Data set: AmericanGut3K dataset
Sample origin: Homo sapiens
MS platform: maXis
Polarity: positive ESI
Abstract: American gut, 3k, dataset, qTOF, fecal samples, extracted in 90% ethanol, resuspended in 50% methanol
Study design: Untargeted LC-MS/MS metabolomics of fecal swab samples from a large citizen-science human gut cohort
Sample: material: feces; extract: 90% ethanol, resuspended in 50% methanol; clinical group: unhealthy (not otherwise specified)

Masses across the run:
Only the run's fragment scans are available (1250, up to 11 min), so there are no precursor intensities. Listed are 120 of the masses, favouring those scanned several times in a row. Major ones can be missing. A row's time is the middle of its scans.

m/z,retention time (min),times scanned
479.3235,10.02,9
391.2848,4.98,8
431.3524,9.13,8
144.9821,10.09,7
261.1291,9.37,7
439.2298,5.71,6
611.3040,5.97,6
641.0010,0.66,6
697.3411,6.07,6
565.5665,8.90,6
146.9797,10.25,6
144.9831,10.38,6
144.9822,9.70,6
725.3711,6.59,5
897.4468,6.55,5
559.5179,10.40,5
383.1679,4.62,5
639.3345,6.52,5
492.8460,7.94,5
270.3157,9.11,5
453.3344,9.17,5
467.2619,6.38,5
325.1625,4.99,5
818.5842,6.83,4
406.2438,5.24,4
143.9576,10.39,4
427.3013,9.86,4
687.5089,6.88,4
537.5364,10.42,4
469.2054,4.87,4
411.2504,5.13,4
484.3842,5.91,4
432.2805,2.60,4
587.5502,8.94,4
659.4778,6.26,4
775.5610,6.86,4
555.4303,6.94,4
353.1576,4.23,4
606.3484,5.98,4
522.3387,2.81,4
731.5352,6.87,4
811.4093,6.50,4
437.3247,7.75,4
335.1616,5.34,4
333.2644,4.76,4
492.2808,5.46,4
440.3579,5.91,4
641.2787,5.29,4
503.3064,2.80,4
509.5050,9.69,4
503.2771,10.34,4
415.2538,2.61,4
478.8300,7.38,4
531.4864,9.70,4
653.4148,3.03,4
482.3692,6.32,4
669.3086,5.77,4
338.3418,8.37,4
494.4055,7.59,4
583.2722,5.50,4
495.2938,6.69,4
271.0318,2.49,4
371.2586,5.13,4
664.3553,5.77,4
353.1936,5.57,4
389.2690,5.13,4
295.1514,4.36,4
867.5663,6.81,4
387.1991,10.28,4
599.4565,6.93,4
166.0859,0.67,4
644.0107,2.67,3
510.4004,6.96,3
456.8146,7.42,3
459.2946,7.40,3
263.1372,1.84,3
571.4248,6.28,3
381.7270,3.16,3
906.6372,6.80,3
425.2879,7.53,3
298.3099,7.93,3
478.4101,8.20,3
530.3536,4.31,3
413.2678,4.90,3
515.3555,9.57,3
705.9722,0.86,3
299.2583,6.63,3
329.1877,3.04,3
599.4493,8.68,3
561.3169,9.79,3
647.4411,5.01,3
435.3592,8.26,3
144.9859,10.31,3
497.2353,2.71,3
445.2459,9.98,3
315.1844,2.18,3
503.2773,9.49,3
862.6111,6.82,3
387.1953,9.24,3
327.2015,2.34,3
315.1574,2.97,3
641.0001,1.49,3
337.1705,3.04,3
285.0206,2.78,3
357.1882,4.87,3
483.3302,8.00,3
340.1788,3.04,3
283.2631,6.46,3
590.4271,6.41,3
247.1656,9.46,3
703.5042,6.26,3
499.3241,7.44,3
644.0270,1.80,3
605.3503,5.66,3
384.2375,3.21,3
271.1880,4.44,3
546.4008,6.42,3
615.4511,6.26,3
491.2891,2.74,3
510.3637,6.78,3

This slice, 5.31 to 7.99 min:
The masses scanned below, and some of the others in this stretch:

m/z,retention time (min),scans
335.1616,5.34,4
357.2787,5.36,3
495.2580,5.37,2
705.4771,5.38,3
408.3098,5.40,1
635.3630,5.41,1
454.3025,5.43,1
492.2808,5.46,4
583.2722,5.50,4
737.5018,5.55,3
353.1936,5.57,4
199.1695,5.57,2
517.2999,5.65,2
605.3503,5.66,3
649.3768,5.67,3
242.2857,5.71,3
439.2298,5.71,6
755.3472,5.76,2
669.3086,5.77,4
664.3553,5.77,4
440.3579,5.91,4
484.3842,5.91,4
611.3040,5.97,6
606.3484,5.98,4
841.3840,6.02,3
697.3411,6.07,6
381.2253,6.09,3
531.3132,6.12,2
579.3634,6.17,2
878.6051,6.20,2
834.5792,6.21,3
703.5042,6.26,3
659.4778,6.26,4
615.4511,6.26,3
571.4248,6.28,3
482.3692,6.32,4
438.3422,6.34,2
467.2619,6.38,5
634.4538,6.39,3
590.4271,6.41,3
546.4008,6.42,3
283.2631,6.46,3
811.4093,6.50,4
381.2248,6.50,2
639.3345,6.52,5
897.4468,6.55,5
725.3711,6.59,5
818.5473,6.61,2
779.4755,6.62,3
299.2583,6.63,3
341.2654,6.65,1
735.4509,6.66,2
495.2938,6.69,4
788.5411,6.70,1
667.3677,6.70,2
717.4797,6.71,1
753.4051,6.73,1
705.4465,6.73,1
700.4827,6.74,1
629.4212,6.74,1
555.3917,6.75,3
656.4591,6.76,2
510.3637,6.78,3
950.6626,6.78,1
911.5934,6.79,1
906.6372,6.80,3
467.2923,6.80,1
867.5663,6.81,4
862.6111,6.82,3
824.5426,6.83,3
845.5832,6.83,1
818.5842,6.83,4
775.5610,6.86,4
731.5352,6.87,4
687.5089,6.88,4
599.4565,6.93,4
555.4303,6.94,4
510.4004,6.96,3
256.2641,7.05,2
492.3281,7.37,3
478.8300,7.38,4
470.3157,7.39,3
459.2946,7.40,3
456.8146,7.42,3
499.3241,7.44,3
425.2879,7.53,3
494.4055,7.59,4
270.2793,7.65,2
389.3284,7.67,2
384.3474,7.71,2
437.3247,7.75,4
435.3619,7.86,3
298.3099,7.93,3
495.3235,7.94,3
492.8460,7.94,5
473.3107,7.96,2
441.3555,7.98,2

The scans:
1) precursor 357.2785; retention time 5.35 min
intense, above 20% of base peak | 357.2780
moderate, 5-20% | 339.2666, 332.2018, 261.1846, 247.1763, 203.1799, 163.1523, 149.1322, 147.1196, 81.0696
Best ion formula, uncertain: C24H37O2+.

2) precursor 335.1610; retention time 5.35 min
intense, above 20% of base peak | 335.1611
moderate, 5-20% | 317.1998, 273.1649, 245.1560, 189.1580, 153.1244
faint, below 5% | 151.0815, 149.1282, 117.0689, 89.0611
The ion is C20H24NaO3+. Another ion of the same compound would help confirm this.

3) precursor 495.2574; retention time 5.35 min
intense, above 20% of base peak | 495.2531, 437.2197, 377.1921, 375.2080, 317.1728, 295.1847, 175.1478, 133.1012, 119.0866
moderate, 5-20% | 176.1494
Best ion formula, uncertain: C24H40NaO9+. A better scan would help confirm this.

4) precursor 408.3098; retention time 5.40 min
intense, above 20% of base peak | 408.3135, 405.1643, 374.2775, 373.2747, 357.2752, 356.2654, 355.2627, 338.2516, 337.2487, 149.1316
Best ion formula, uncertain: C24H42NO4+. A better scan would help confirm this. Some main peaks are unassigned, so the spectrum may be mixed.

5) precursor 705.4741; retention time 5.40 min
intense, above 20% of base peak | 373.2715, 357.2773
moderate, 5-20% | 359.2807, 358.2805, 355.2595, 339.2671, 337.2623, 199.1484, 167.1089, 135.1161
By mass alone: 135.1161 C10H15+.

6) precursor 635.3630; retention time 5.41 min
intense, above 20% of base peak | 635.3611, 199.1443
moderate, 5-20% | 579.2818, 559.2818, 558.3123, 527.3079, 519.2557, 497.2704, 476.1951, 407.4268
No confident match or formula.

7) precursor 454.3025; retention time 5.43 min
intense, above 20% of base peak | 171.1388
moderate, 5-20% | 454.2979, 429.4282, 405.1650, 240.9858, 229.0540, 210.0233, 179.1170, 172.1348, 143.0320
The ion is C21H44NO9+. A better scan would help confirm this.

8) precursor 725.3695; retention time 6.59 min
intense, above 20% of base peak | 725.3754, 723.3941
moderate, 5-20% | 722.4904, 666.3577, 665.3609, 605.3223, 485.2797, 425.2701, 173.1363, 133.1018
Best ion formula, uncertain: C35H58NaO14+. A better scan would help confirm this.

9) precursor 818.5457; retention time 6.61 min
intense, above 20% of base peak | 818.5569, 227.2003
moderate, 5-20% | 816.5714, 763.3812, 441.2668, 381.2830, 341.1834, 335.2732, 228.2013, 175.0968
The ion is C39H80NO16+. A better scan would help confirm this.

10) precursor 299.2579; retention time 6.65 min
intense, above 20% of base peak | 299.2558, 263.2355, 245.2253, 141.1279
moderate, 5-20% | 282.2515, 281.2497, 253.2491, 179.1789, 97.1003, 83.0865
Ion C18H35O3+, likely [M+H]+ of C18H34O3; structure open. (p = 0.83).
Possible structures for C18H34O3 [M+H]+ (probability): 10-Oxooctadecanoic acid, CCCCCCCCC(=O)CCCCCCCCC(=O)O 0.25; FA 18:1+1O, CCCCCCCCC1OC1CCCCCCCC(=O)O 0.05; other 0.70
Fragment ions: 299.2558 = C18H35O3+ (precursor); 263.2355 = C18H31O+ (loss of 2 H2O); 245.2253 = C18H29+ (loss of 3 H2O); 179.1789 = C13H23+ (loss of C5H12O3); 141.1279 = C9H17O+ (loss of C9H18O2); 97.1003 = C7H13+

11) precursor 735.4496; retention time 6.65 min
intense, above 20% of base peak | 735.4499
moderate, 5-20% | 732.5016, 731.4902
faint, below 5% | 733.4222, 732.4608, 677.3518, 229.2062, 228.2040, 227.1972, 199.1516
Best ion formula, uncertain: C35H68NaO14+. Another ion of the same compound would help confirm this.

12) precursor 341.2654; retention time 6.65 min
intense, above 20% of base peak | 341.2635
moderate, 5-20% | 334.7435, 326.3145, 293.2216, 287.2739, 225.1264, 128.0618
The ion is C18H38NaO4+. Another ion of the same compound would help confirm this.

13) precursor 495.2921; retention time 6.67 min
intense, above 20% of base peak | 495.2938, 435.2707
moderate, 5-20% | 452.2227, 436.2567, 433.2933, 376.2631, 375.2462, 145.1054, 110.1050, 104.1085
The ion is C25H44NaO8+. A better scan would help confirm this.

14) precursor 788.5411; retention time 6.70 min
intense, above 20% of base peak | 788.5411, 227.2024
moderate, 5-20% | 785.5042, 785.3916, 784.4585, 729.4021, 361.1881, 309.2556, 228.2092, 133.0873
No annotation.

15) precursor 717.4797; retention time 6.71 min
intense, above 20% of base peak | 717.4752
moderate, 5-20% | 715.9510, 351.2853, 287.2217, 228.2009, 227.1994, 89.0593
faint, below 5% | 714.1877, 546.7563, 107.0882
Best ion formula, uncertain: C38H69O12+. A better scan would help confirm this.

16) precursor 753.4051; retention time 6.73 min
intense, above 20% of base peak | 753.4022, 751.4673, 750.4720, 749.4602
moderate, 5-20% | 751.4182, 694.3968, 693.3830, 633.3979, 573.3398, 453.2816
Losses from the precursor: C2H4O2 to 693.3830, C6H12O6 to 573.3398.

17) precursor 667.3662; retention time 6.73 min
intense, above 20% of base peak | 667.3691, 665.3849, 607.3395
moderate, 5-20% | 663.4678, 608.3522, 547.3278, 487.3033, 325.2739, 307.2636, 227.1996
Losses from the precursor: C6H12O6 to 487.3033.

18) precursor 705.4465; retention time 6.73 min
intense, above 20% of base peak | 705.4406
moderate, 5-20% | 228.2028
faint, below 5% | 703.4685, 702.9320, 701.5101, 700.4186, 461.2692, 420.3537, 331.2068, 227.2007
Best ion formula, uncertain: C36H65O13+. A better scan would help confirm this.

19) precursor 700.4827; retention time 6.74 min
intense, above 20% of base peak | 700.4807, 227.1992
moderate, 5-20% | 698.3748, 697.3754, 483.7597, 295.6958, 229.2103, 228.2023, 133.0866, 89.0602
[M+NH4]+ of C34H66O13; a weak lead is CCCCCCCCCCCC(=O)OCCOCCOCCOCCOCCOCCOCCOCCOCCOCCOC(C)=O or something close to it. A better scan would help confirm this. (p = 0.69).
Fragment ions: 700.4807 = C34H70NO13+ (precursor); 227.1992 = C14H27O2+; 133.0866 = C6H13O3+; 89.0602 = C4H9O2+

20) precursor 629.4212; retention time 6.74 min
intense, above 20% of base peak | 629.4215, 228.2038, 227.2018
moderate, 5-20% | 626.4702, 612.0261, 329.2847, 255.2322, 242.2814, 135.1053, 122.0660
Best ion formula, uncertain: C34H61O10+. A better scan would help confirm this.

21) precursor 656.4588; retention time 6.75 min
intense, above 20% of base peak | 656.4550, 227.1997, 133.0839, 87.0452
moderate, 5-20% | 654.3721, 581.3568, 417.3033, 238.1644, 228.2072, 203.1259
[M+NH4]+ of C32H62O12; probably CCCCCCCCCCCC(=O)OCCOCCOCCOCCOCCOCCOCCOCCOCCOC(C)=O or a near isomer. A better scan would help confirm this. (p = 0.75).
Fragment ions: 656.4550 = C32H66NO12+ (precursor); 238.1644 = C10H24NO5+; 227.1997 = C14H27O2+

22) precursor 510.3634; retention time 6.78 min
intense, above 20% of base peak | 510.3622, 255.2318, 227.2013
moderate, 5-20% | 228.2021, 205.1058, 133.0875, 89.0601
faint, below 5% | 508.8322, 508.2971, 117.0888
Best ion formula, uncertain: C25H52NO9+. (p = 0.66).
Possible structures for C25H48O9 [M+NH4]+ (probability): CCCCCCCCCCCC(=O)OCCOCCOCCOCCOCCOCC(=O)OC 0.42; CCCCCCCCCCCC(=O)OCCOCCOCCOCCOCCOCCC(=O)O 0.12; other 0.46
Fragment ions: 510.3622 = C25H52NO9+ (precursor); 255.2318 = C16H31O2+; 227.2013 = C14H27O2+; 205.1058 = C9H17O5+; 89.0601 = C4H9O2+

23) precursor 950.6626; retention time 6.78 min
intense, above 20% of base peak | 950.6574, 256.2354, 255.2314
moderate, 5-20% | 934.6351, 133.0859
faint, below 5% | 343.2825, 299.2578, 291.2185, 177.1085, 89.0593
[M+NH4]+ of C46H92O18; a weak lead is CCCCCCCCCCCCCC(=O)OCCOCCOCCOCCOCCOCCOCCOCCOCCOCCOCCOCCOCCOCCOCCOCCO or something close to it. A better scan would help confirm this. (p = 0.69).
Fragment ions: 950.6574 = C46H96NO18+ (precursor); 255.2314 = C16H31O2+; 133.0859 = C6H13O3+

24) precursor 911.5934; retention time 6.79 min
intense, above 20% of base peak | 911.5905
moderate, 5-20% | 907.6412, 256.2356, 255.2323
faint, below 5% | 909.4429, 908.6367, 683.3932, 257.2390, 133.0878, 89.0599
Best ion formula, uncertain: C44H88NaO17+.

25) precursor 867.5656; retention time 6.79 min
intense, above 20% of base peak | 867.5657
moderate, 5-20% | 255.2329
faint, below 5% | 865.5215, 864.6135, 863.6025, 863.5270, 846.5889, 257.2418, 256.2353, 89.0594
Best ion formula, uncertain: C42H84NaO16+. Another ion of the same compound would help confirm this.

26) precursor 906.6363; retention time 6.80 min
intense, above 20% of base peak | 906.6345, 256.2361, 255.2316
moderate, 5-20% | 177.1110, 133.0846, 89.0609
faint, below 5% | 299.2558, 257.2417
[2M+NH4]+ of C31H40O2; best candidate, uncertain: Menaquinone-4, CC(C)=CCCC(C)=CCCC(C)=CCCC(C)=CCC1=C(C)C(=O)c2ccccc2C1=O. Another ion of the same compound would help confirm this. (p = 0.52).
Fragment ions: 906.6345 = C62H84NO4+ (precursor); 255.2316 = C16H31O2+

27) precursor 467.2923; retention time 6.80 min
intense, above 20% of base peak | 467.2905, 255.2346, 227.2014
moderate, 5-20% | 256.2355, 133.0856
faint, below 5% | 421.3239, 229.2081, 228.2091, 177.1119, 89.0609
Comes out with scan 26, and together they fit one molecule, C31H40O2, as [2M+NH4]+ there and [M+Na]+ here. That would make the ion C31H40NaO2+.

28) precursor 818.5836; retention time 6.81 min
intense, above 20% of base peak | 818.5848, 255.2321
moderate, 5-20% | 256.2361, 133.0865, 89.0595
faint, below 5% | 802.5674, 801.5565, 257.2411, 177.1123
[M+NH4]+ of C40H80O15; probably CCCCCCCCCCCCCC(=O)OCCOCCOCCOCCOCCOCCOCCOCCOCCOCCOCCOCCOCCO or a near isomer. (p = 0.78). Likely class: Fatty Acyls.
Fragment ions: 818.5848 = C40H84NO15+ (precursor); 255.2321 = C16H31O2+; 133.0865 = C6H13O3+; 89.0595 = C4H9O2+

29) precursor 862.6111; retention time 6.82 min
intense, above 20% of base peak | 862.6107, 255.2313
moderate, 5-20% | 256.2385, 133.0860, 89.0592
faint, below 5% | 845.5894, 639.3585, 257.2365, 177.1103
[M+NH4]+ of C42H84O16; probably CCCCCCCCCCCCCC(=O)OCCOCCOCCOCCOCCOCCOCCOCCOCCOCCOCCOCCOCCOCCO or a near isomer. (p = 0.78). Likely class: Fatty Acyls.
Fragment ions: 862.6107 = C42H88NO16+ (precursor); 255.2313 = C16H31O2+; 133.0860 = C6H13O3+; 89.0592 = C4H9O2+

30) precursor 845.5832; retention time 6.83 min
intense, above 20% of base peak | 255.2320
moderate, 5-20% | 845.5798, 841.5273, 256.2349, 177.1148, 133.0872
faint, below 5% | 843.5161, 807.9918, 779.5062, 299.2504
Appears at about the same time as scan 29, and together they fit one molecule, C42H84O16, as [M+NH4]+ there and [M+H]+ here. The ion is then C42H85O16+.
Fragment ions: 845.5798 = C42H85O16+ (precursor); 255.2320 = C16H31O2+

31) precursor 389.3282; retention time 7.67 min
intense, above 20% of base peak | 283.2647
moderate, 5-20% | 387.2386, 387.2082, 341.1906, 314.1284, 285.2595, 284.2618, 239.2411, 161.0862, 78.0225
Best ion formula, uncertain: C22H45O5+. A better scan would help confirm this.

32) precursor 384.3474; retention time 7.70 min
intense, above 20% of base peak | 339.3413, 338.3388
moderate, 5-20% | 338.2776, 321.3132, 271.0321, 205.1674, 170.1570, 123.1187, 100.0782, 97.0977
The ion is C23H46NO3+. A better scan would help confirm this.

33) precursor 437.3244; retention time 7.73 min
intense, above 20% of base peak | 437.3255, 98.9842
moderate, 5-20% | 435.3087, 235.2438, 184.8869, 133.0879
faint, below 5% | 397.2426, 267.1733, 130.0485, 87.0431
Best ion formula, uncertain: C24H46NaO5+. Another ion of the same compound would help confirm this. (p = 0.63).
Fragment ions: 437.3255 = C24H46NaO5+ (precursor); 87.0431 = C4H7O2+

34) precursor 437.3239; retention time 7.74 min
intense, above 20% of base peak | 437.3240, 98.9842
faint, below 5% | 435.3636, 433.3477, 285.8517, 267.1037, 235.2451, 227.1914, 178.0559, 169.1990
Best ion formula, uncertain: C24H46NaO5+. Another ion of the same compound would help confirm this. (p = 0.70)

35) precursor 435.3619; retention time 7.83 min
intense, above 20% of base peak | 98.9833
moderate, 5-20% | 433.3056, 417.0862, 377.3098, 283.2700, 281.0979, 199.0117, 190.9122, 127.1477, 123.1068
[M+H]+ of C24H51O4P; a weak lead is Tris(2-ethylhexyl)phosphate, CCCCC(CC)COP(=O)(OCC(CC)CCCC)OCC(CC)CCCC or something close to it. A better scan would help confirm this. (p = 0.58).
Possible structures for C24H51O4P [M+H]+ (probability): Tris(2-ethylhexyl)phosphate, CCCCC(CC)COP(=O)(OCC(CC)CCCC)OCC(CC)CCCC 0.35; didodecyl hydrogen phosphate, CCCCCCCCCCCCOP(=O)(O)OCCCCCCCCCCCC 0.07; trioctyl phosphate, CCCCCCCCOP(=O)(OCCCCCCCC)OCCCCCCCC 0.05; other 0.53
Fragment ions: 127.1477 = C9H19+; 98.9833 = H4O4P+

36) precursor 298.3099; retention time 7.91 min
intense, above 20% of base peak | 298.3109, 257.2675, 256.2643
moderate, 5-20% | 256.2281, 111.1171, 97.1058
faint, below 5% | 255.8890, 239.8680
[M+H]+ of C19H39NO; a weak lead is N-ethylheptadecanamide, CCCCCCCCCCCCCCCCC(=O)NCC or something close to it. (p = 0.50). Likely class: Fatty Acyls. A better scan would help confirm this.
Fragment ions: 298.3109 = C19H40NO+ (precursor); 256.2643 = C16H34NO+ (loss of C3H6); 111.1171 = C8H15+ (loss of C11H25NO)

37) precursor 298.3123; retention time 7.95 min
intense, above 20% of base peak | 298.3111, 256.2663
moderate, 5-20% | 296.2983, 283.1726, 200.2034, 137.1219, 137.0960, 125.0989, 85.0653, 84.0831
The ion is C19H40NO+. A better scan would help confirm this.

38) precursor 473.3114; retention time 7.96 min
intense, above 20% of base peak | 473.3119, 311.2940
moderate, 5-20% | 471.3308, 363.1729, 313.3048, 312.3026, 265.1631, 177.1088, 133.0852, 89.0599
Best ion formula, uncertain: C25H45O8+. (p = 0.57).
Possible structures for C25H44O8 [M+H]+ (probability): CCC(C)COCCOCCOCCOCCOCCOCCOCCOc1ccccc1 0.07; CCCCCOCCOCCOCCOCCOCCOCCOCCOc1ccccc1 0.04; other 0.89
Fragment ions: 473.3119 = C25H45O8+ (precursor); 311.2940 = C20H39O2+ (loss of C5H6O6); 265.1631 = C12H25O6+; 133.0852 = C6H13O3+; 89.0599 = C4H9O2+

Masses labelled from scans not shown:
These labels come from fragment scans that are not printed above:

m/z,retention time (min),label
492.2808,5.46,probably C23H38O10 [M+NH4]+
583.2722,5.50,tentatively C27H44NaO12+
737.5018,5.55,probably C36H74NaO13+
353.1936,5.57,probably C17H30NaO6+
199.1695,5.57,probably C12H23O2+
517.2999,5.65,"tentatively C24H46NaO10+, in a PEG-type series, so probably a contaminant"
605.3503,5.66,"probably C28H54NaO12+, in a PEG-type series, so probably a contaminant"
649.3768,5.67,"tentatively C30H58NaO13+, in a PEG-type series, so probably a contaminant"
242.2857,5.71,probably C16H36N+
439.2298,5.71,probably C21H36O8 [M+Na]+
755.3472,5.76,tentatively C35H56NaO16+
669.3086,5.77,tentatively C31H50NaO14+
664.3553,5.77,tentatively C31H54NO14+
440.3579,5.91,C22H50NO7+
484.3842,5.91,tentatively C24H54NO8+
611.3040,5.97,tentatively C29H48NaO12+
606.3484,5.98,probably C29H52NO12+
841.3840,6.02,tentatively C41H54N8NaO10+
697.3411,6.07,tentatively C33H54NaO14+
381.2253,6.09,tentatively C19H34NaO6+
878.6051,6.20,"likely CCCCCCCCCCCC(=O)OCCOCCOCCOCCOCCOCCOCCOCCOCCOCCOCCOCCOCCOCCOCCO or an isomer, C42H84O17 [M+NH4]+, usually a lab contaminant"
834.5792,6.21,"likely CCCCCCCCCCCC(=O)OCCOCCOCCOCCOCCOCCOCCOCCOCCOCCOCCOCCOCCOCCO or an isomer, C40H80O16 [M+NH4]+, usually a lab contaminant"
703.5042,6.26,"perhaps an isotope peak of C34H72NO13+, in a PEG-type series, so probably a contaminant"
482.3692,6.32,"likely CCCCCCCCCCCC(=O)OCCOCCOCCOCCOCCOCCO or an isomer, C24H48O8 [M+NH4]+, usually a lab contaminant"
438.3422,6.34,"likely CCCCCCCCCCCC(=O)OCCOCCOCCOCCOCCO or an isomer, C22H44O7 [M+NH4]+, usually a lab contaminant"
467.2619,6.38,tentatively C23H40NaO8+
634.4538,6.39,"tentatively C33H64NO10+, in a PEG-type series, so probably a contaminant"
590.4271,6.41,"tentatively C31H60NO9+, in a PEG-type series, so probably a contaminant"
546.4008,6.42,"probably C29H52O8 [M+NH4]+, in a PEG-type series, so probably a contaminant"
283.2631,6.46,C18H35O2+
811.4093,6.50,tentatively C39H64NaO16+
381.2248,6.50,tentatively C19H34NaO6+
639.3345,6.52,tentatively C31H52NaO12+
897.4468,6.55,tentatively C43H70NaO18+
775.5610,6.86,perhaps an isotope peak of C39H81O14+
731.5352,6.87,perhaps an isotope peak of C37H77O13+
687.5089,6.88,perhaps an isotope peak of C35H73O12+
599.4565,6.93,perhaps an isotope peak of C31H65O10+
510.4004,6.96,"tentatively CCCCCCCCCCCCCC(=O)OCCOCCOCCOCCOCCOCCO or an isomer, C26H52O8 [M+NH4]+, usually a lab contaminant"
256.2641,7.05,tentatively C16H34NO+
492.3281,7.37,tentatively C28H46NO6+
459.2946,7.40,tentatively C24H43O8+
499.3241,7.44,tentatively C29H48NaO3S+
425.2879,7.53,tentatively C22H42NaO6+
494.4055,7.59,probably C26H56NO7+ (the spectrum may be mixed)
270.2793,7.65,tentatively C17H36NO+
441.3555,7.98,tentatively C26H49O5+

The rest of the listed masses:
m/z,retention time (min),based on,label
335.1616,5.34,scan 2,probably C20H24NaO3+
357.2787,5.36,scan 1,tentatively C24H37O2+
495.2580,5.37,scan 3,tentatively C24H40NaO9+
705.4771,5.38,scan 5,unknown
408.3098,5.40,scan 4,tentatively C24H42NO4+ (the spectrum may be mixed)
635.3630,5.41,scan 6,unknown
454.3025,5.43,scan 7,probably C21H44NO9+
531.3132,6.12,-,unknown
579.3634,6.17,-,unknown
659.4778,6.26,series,"probably an ethoxylated polymer, in a series 44.026 Da apart in neutral mass"
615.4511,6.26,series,"probably an ethoxylated polymer, in a series 44.026 Da apart in neutral mass"
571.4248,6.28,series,"probably an ethoxylated polymer, in a series 44.026 Da apart in neutral mass"
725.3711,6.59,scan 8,tentatively C35H58NaO14+
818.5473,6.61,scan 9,probably C39H80NO16+
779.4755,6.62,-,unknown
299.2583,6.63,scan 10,probably C18H34O3 [M+H]+
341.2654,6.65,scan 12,probably C18H38NaO4+
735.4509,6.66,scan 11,tentatively C35H68NaO14+
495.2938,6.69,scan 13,probably C25H44NaO8+
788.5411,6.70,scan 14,unknown
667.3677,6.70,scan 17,unknown
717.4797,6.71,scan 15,tentatively C38H69O12+
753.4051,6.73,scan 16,unknown
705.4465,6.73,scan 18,tentatively C36H65O13+
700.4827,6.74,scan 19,"tentatively CCCCCCCCCCCC(=O)OCCOCCOCCOCCOCCOCCOCCOCCOCCOCCOC(C)=O or an isomer, C34H66O13 [M+NH4]+, usually a lab contaminant"
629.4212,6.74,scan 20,tentatively C34H61O10+
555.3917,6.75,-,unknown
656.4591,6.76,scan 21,"likely CCCCCCCCCCCC(=O)OCCOCCOCCOCCOCCOCCOCCOCCOCCOC(C)=O or an isomer, C32H62O12 [M+NH4]+, usually a lab contaminant"
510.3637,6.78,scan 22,tentatively C25H52NO9+
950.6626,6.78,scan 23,"tentatively CCCCCCCCCCCCCC(=O)OCCOCCOCCOCCOCCOCCOCCOCCOCCOCCOCCOCCOCCOCCOCCOCCO or an isomer, C46H92O18 [M+NH4]+, usually a lab contaminant"
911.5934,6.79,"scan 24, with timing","tentatively C44H88NaO17+, though it may just be [2M+Na]+ of the molecule that gives 906.6372 (tentatively Menaquinone-4)"
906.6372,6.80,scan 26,"tentatively Menaquinone-4, C31H40O2 [2M+NH4]+"
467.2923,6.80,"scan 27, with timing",probably [M+Na]+ of the molecule that gives 906.6372 (tentatively Menaquinone-4)
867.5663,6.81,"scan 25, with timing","probably [M+Na]+ of the molecule that gives 862.6111 (C42H84O16), usually a lab contaminant"
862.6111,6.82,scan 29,"likely CCCCCCCCCCCCCC(=O)OCCOCCOCCOCCOCCOCCOCCOCCOCCOCCOCCOCCOCCOCCO or an isomer, C42H84O16 [M+NH4]+, usually a lab contaminant"
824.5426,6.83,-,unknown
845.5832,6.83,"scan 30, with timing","probably [M+H]+ of the molecule that gives 862.6111 (C42H84O16), usually a lab contaminant"
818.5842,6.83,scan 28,"likely CCCCCCCCCCCCCC(=O)OCCOCCOCCOCCOCCOCCOCCOCCOCCOCCOCCOCCOCCO or an isomer, C40H80O15 [M+NH4]+, usually a lab contaminant"
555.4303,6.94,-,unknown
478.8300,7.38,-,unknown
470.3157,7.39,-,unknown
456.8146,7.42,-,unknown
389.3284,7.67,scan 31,tentatively C22H45O5+
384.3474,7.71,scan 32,probably C23H46NO3+
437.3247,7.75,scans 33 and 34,tentatively C24H46NaO5+
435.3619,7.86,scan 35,"tentatively Tris(2-ethylhexyl)phosphate or an isomer, C24H51O4P [M+H]+, usually a lab contaminant"
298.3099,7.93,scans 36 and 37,"tentatively N-ethylheptadecanamide or an isomer, C19H39NO [M+H]+, usually a lab contaminant"
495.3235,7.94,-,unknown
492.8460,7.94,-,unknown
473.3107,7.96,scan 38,tentatively C25H45O8+

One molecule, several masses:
- At 6.80 min, 2 masses probably come from one molecule, tentatively Menaquinone-4 (C31H40O2): 906.6372 [2M+NH4]+ and 467.2923 [M+Na]+.
- At 6.82 min, 3 masses probably come from one molecule, likely CCCCCCCCCCCCCC(=O)OCCOCCOCCOCCOCCOCCOCCOCCOCCOCCOCCOCCOCCOCCO or an isomer (C42H84O16), usually a lab contaminant: 862.6111 [M+NH4]+, 845.5832 [M+H]+ and 867.5663 [M+Na]+.